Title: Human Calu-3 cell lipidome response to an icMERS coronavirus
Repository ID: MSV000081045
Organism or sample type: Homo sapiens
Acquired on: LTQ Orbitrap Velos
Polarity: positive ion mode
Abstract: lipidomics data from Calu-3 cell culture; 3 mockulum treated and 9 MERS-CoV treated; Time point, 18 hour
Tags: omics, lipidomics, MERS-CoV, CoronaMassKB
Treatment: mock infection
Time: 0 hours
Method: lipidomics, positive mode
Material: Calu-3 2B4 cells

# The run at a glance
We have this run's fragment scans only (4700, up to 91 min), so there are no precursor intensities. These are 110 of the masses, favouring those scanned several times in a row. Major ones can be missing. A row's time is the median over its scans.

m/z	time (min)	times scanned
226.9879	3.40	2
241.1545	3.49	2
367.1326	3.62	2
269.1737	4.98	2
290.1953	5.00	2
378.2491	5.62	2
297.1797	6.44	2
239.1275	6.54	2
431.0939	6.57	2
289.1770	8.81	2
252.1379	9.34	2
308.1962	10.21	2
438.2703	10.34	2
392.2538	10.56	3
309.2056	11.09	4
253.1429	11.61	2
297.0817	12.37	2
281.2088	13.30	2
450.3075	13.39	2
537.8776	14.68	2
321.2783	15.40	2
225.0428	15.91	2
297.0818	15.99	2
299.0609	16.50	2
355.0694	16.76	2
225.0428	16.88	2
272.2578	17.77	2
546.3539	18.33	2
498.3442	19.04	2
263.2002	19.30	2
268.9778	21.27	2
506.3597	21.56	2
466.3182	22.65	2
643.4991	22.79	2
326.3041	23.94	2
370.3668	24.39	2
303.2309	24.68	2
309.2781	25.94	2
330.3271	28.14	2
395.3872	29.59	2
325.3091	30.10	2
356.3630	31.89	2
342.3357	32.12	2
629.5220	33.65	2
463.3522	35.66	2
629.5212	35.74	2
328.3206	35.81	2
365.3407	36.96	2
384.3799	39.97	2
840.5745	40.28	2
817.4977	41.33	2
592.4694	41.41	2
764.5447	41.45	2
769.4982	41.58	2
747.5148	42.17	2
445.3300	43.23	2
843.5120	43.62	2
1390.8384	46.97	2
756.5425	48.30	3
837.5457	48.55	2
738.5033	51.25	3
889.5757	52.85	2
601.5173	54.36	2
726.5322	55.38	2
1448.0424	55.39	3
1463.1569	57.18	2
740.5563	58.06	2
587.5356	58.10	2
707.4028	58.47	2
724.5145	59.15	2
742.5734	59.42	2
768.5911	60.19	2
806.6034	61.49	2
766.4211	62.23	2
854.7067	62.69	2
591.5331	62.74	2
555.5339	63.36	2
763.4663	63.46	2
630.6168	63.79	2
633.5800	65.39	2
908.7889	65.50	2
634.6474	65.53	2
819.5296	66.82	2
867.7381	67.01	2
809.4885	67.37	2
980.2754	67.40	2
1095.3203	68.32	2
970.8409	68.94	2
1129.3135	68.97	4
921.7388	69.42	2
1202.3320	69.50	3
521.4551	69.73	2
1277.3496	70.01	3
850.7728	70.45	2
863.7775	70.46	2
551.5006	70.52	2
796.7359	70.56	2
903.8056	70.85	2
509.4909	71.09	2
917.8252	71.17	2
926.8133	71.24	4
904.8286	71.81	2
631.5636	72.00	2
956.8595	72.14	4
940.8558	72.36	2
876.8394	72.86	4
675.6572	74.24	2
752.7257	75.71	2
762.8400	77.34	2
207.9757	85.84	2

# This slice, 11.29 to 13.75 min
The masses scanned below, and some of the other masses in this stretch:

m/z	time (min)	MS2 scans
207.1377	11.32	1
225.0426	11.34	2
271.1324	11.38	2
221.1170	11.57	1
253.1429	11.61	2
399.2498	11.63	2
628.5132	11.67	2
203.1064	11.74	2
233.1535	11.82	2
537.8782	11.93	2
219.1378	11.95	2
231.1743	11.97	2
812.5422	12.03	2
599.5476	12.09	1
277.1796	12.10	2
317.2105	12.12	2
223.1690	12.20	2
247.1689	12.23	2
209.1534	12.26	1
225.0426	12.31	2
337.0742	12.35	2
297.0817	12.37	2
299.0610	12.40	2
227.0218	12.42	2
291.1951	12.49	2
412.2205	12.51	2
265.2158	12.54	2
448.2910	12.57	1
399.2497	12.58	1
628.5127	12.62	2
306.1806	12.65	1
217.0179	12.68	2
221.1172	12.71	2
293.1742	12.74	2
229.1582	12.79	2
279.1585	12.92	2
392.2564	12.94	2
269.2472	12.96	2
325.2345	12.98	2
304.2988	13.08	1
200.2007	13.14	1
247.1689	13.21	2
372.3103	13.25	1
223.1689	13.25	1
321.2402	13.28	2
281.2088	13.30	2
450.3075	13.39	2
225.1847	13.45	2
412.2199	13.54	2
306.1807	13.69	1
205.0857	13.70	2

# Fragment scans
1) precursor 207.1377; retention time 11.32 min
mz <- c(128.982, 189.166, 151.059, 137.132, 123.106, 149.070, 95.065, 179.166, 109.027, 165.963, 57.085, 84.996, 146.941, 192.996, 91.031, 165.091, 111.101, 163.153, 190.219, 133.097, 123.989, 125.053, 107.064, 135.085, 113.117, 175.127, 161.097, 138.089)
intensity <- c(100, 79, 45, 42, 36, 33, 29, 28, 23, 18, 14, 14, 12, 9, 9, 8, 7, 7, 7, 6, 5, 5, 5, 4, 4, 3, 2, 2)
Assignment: Ion formula C13H19O2+; adduct and structure open. A better scan would help confirm this. Some main peaks are unassigned, so the spectrum may be mixed.

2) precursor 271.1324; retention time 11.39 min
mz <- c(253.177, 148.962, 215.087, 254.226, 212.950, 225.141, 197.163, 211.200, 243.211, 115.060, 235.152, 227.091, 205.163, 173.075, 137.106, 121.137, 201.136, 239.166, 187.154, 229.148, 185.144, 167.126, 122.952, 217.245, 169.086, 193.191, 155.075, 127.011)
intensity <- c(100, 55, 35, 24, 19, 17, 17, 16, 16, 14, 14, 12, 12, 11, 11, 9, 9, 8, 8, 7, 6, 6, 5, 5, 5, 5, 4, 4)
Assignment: Ion formula C17H19O3+; adduct and structure open. A better scan would help confirm this. Some main peaks are unassigned, so the spectrum may be mixed.

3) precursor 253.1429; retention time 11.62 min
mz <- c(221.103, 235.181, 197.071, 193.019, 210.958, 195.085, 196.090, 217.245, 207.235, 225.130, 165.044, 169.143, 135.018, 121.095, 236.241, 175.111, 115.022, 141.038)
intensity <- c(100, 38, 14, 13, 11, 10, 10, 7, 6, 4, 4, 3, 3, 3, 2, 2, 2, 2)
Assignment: Ion formula C14H21O4+; adduct and structure open. A better scan would help confirm this. Some main peaks are unassigned, so the spectrum may be mixed.

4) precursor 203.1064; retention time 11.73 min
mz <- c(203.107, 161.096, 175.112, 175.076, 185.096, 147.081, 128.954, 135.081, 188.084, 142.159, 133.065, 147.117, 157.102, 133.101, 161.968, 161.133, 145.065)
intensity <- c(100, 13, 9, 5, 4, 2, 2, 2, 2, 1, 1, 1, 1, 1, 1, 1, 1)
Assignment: Ion formula C13H15O2+; adduct and structure open.
Annotated peaks:
133.065 C9H9O+ loss of C4H6O
133.101 C10H13+ loss of C3H2O2
135.081 C9H11O+ loss of C4H4O
147.081 C10H11O+ loss of C3H4O
147.117 C11H15+ loss of C2O2
157.102 C12H13+ loss of CH2O2
161.096 C11H13O+ loss of C2H2O
175.076 C11H11O2+ loss of C2H4
175.112 C12H15O+ loss of CO
185.096 C13H13O+ loss of H2O
188.084 C12H12O2+•
203.107 precursor

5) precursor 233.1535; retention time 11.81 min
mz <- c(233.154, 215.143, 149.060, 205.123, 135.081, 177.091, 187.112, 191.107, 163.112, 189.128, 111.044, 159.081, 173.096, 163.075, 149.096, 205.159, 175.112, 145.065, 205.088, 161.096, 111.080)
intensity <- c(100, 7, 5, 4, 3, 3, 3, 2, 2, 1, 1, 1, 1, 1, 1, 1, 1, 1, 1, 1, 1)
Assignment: Ion formula C15H21O2+; adduct and structure open.
Annotated peaks:
111.044 C6H7O2+ loss of C9H14
111.080 C7H11O+ loss of C8H10O
135.081 C9H11O+ loss of C6H10O
145.065 C10H9O+ loss of C5H12O
149.060 C9H9O2+ loss of C6H12
149.096 C10H13O+ loss of C5H8O
159.081 C11H11O+ loss of C4H10O
161.096 C11H13O+ loss of C4H8O
163.075 C10H11O2+ loss of C5H10
163.112 C11H15O+ loss of C4H6O
173.096 C12H13O+ loss of C3H8O
175.112 C12H15O+ loss of C3H6O
177.091 C11H13O2+ loss of C4H8
187.112 C13H15O+ loss of C2H6O
189.128 C13H17O+ loss of C2H4O
191.107 C12H15O2+ loss of C3H6
205.123 C13H17O2+ loss of C2H4
205.159 C14H21O+ loss of CO
215.143 C15H19O+ loss of H2O
233.154 precursor

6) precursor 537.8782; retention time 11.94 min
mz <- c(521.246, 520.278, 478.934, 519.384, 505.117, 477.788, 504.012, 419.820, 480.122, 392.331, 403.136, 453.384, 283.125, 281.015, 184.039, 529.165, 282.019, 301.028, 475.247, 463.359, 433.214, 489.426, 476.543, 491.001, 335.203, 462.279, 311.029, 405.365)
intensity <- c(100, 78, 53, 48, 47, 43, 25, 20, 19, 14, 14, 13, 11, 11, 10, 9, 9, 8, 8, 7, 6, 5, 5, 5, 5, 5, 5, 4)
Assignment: Reads as inorganic or metal-containing ion. A better scan would help confirm this.

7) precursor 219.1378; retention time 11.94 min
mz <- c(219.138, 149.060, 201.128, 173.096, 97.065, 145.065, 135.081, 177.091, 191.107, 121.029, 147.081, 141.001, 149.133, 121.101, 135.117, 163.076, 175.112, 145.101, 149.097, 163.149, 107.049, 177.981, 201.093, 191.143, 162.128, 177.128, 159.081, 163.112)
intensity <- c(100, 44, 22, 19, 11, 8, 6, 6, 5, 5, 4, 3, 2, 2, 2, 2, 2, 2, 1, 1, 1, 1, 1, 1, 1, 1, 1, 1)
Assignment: Ion formula C14H19O2+; adduct and structure open.
Annotated peaks:
97.065 C6H9O+ loss of C8H10O
121.029 C7H5O2+ loss of C7H14
121.101 C9H13+ loss of C5H6O2
135.081 C9H11O+ loss of C5H8O
135.117 C10H15+ loss of C4H4O2
145.065 C10H9O+ loss of C4H10O
147.081 C10H11O+ loss of C4H8O
149.060 C9H9O2+ loss of C5H10
149.133 C11H17+ loss of C3H2O2
163.076 C10H11O2+ loss of C4H8
173.096 C12H13O+ loss of C2H6O
177.091 C11H13O2+ loss of C3H6
191.107 C12H15O2+ loss of C2H4
201.128 C14H17O+ loss of H2O
219.138 precursor

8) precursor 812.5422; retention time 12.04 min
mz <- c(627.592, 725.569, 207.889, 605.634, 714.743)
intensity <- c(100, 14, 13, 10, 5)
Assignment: Ion formula probably C44H79NO10P+.

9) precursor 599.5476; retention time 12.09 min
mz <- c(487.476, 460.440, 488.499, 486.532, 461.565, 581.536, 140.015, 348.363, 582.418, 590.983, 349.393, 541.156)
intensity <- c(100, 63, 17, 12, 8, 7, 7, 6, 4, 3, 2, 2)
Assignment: Formula candidates: C39H71N2O2+ 0.52. Top candidate: [M+H]+ of C39H70N2O2.

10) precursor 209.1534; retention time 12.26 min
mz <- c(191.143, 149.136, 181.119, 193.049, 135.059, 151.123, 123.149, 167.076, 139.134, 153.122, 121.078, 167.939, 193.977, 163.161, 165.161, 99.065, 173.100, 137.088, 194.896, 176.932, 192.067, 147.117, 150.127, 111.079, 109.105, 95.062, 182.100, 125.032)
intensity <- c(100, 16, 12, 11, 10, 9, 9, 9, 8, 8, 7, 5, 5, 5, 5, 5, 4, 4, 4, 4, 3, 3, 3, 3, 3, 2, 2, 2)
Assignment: Ion formula C13H21O2+; adduct and structure open.
Annotated peaks:
191.143 C13H19O+ loss of H2O

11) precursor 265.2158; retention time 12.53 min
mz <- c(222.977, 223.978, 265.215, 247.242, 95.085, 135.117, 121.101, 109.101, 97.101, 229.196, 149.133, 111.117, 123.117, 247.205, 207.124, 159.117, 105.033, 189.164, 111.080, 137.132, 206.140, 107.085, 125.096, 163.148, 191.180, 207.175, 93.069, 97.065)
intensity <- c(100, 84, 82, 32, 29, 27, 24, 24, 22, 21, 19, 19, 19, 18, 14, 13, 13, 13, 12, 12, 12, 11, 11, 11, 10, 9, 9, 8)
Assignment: Neutral losses: H2O to 247.205, 2 H2O to 229.196. Small ions: 163.148 C12H19+, 149.133 C11H17+, 137.132 C10H17+, 135.117 C10H15+, 125.096 C8H13O+, 123.117 C9H15+, 121.101 C9H13+, 111.117 C8H15+, 109.101 C8H13+, 107.085 C8H11+, 97.101 C7H13+, 97.065 C6H9O+, 95.085 C7H11+, 93.069 C7H9+.

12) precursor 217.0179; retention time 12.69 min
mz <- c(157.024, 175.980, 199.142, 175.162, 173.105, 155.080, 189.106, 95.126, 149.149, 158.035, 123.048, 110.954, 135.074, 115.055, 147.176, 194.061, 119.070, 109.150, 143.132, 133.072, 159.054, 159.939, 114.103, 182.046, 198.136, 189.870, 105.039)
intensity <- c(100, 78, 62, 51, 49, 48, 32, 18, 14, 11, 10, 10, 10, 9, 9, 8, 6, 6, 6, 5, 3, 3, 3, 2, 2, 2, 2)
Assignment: Not annotated.

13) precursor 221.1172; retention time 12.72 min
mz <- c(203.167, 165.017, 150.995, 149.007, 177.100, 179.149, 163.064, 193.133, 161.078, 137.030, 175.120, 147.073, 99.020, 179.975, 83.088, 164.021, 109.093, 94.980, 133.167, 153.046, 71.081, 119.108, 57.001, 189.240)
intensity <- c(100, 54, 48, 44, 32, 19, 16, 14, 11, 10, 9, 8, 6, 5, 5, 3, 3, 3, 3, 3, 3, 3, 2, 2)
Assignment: Ion formula C13H17O3+; adduct and structure open. A better scan would help confirm this. Some main peaks are unassigned, so the spectrum may be mixed.

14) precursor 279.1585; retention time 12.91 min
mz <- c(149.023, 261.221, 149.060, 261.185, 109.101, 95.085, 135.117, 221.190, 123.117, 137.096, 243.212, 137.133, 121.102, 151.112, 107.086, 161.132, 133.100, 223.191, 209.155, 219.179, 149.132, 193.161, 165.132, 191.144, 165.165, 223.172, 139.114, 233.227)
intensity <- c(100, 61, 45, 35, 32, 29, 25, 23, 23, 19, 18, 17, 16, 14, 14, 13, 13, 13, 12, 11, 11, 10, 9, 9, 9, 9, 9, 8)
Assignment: Likely formula C16H22O4 ([M+H]+, ion C16H23O4+). Class: Benzene and substituted derivatives.
Annotated peaks:
95.085 C7H11+ loss of C9H12O4
107.086 C8H11+ loss of C8H12O4
109.101 C8H13+ loss of C8H10O4
121.102 C9H13+ loss of C7H10O4
123.117 C9H15+ loss of C7H8O4
133.100 C10H13+ loss of C6H10O4
135.117 C10H15+ loss of C6H8O4
137.096 C9H13O+ loss of C7H10O3
137.133 C10H17+ loss of C6H6O4
149.023 C8H5O3+ loss of C8H18O
149.060 C9H9O2+ loss of C7H14O2
149.132 C11H17+ loss of C5H6O4
151.112 C10H15O+ loss of C6H8O3
161.132 C12H17+ loss of C4H6O4
191.144 C13H19O+ loss of C3H4O3
209.155 C13H21O2+ loss of C3H2O2

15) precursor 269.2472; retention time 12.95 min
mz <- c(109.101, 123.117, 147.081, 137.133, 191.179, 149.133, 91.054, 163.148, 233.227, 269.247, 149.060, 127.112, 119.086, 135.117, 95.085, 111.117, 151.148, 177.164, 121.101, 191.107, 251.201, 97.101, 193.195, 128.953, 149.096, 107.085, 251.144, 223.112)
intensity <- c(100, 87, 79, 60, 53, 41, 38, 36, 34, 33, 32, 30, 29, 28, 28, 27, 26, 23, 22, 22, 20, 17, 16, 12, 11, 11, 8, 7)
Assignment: Likely formula C17H32O2 ([M+H]+, ion C17H33O2+).
Annotated peaks:
91.054 C7H7+
95.085 C7H11+ loss of C10H22O2
97.101 C7H13+ loss of C10H20O2
107.085 C8H11+
109.101 C8H13+ loss of C9H20O2
111.117 C8H15+ loss of C9H18O2
119.086 C9H11+
121.101 C9H13+
123.117 C9H15+ loss of C8H18O2
127.112 C8H15O+ loss of C9H18O
135.117 C10H15+
137.133 C10H17+ loss of C7H16O2
151.148 C11H19+ loss of C6H14O2
191.179 C14H23+
193.195 C14H25+ loss of C3H8O2
233.227 C17H29+ loss of 2 H2O
269.247 precursor

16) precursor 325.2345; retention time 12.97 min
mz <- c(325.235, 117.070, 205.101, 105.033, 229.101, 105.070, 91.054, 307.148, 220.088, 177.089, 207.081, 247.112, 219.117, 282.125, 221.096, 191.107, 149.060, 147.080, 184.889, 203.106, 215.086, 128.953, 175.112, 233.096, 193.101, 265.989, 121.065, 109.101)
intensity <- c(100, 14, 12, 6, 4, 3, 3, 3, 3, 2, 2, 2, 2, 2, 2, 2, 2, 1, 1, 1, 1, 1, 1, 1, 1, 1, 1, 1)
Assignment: Small ions: 117.070 C9H9+, 109.101 C8H13+, 105.070 C8H9+, 91.054 C7H7+. Possible markers: 91.054 (benzyl or tropylium).

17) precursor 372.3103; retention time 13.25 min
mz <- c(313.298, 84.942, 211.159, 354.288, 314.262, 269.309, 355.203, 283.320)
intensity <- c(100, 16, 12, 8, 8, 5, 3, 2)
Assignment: Ion formula C21H42NO4+; adduct and structure open.

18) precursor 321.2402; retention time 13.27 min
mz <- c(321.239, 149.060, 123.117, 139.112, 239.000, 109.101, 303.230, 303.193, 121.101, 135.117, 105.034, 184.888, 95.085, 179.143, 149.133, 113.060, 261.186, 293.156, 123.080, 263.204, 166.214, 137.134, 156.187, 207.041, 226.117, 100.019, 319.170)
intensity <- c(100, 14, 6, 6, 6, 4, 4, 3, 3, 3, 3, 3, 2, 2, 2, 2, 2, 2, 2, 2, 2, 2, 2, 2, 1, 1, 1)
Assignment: Ion formula probably C18H34NaO3+. The call may need more than this one scan.

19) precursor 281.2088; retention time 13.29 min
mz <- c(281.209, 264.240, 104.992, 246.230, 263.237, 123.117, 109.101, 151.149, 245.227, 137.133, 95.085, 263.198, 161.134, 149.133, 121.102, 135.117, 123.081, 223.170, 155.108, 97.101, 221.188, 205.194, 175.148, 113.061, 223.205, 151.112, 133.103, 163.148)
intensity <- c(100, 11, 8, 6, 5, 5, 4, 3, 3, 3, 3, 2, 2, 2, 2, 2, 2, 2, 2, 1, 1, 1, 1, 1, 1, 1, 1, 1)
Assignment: Neutral losses: H2O to 263.198, C2H4O2 to 221.188. Small ions: 97.101 C7H13+.

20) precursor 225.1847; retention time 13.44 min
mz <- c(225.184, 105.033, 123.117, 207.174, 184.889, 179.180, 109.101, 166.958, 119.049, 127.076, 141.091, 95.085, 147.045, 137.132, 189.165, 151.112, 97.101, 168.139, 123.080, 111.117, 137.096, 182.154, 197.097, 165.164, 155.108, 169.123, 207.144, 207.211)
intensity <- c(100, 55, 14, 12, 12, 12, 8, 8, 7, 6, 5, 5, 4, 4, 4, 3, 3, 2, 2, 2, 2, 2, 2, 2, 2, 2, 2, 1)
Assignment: Ion formula C14H25O2+; adduct and structure open.

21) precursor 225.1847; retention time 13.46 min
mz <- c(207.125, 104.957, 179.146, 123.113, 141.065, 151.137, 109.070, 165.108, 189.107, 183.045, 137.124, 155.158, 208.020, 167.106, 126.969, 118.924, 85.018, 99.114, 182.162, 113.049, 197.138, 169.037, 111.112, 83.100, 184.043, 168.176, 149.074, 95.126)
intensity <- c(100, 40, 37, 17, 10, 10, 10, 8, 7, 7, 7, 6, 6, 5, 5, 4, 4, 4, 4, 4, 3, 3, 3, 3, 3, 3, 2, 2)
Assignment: Ion formula C14H25O2+; adduct and structure open. A better scan would help confirm this. Some main peaks are unassigned, so the spectrum may be mixed.

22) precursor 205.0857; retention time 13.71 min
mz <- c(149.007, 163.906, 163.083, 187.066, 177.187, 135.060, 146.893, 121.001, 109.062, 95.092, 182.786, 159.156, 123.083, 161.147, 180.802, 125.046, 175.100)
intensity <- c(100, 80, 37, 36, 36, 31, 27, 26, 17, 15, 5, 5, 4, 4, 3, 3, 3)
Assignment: Ion formula C12H13O3+; adduct and structure open. A better scan would help confirm this. Some main peaks are unassigned, so the spectrum may be mixed.

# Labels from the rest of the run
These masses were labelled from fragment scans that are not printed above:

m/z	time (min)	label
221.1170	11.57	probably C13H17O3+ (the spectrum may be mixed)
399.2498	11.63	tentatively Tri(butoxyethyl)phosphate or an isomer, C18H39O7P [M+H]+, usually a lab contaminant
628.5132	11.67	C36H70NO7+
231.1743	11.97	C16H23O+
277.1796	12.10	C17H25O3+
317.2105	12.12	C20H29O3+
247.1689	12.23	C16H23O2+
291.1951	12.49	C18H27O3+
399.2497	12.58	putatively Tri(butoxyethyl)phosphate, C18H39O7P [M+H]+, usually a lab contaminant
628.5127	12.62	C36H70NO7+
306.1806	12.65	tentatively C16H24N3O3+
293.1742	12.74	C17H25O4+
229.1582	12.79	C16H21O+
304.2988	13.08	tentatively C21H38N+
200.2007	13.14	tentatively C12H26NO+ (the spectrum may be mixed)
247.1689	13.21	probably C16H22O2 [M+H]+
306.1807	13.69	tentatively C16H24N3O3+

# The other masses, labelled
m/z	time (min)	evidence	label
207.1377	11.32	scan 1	probably C13H19O2+ (the spectrum may be mixed)
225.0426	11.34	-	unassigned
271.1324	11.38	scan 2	probably C17H19O3+ (the spectrum may be mixed)
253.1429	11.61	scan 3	probably C14H21O4+ (the spectrum may be mixed)
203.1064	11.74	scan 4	C13H15O2+
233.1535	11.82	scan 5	C15H21O2+
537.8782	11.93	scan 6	probably an inorganic or metal-containing ion
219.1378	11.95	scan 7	C14H19O2+
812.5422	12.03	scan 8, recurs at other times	tentatively C44H79NO10P+ (perhaps background, or a peak's tail)
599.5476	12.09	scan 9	unassigned
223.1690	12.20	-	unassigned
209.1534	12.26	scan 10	C13H21O2+
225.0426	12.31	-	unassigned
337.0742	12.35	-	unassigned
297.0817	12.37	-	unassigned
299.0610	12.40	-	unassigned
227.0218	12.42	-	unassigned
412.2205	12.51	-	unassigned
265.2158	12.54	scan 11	unassigned
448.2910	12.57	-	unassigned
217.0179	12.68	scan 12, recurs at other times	unassigned (perhaps background, or a peak's tail)
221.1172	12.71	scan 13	probably C13H17O3+ (the spectrum may be mixed)
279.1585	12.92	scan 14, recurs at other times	probably C16H22O4 [M+H]+ (perhaps background, or a peak's tail)
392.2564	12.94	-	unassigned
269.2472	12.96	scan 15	probably C17H32O2 [M+H]+
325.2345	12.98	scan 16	unassigned
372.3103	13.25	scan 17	C21H42NO4+
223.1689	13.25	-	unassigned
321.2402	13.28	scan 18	tentatively C18H34NaO3+
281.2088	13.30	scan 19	unassigned
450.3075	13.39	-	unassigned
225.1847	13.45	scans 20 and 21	probably C14H25O2+
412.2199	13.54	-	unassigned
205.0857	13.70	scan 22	probably C12H13O3+ (the spectrum may be mixed)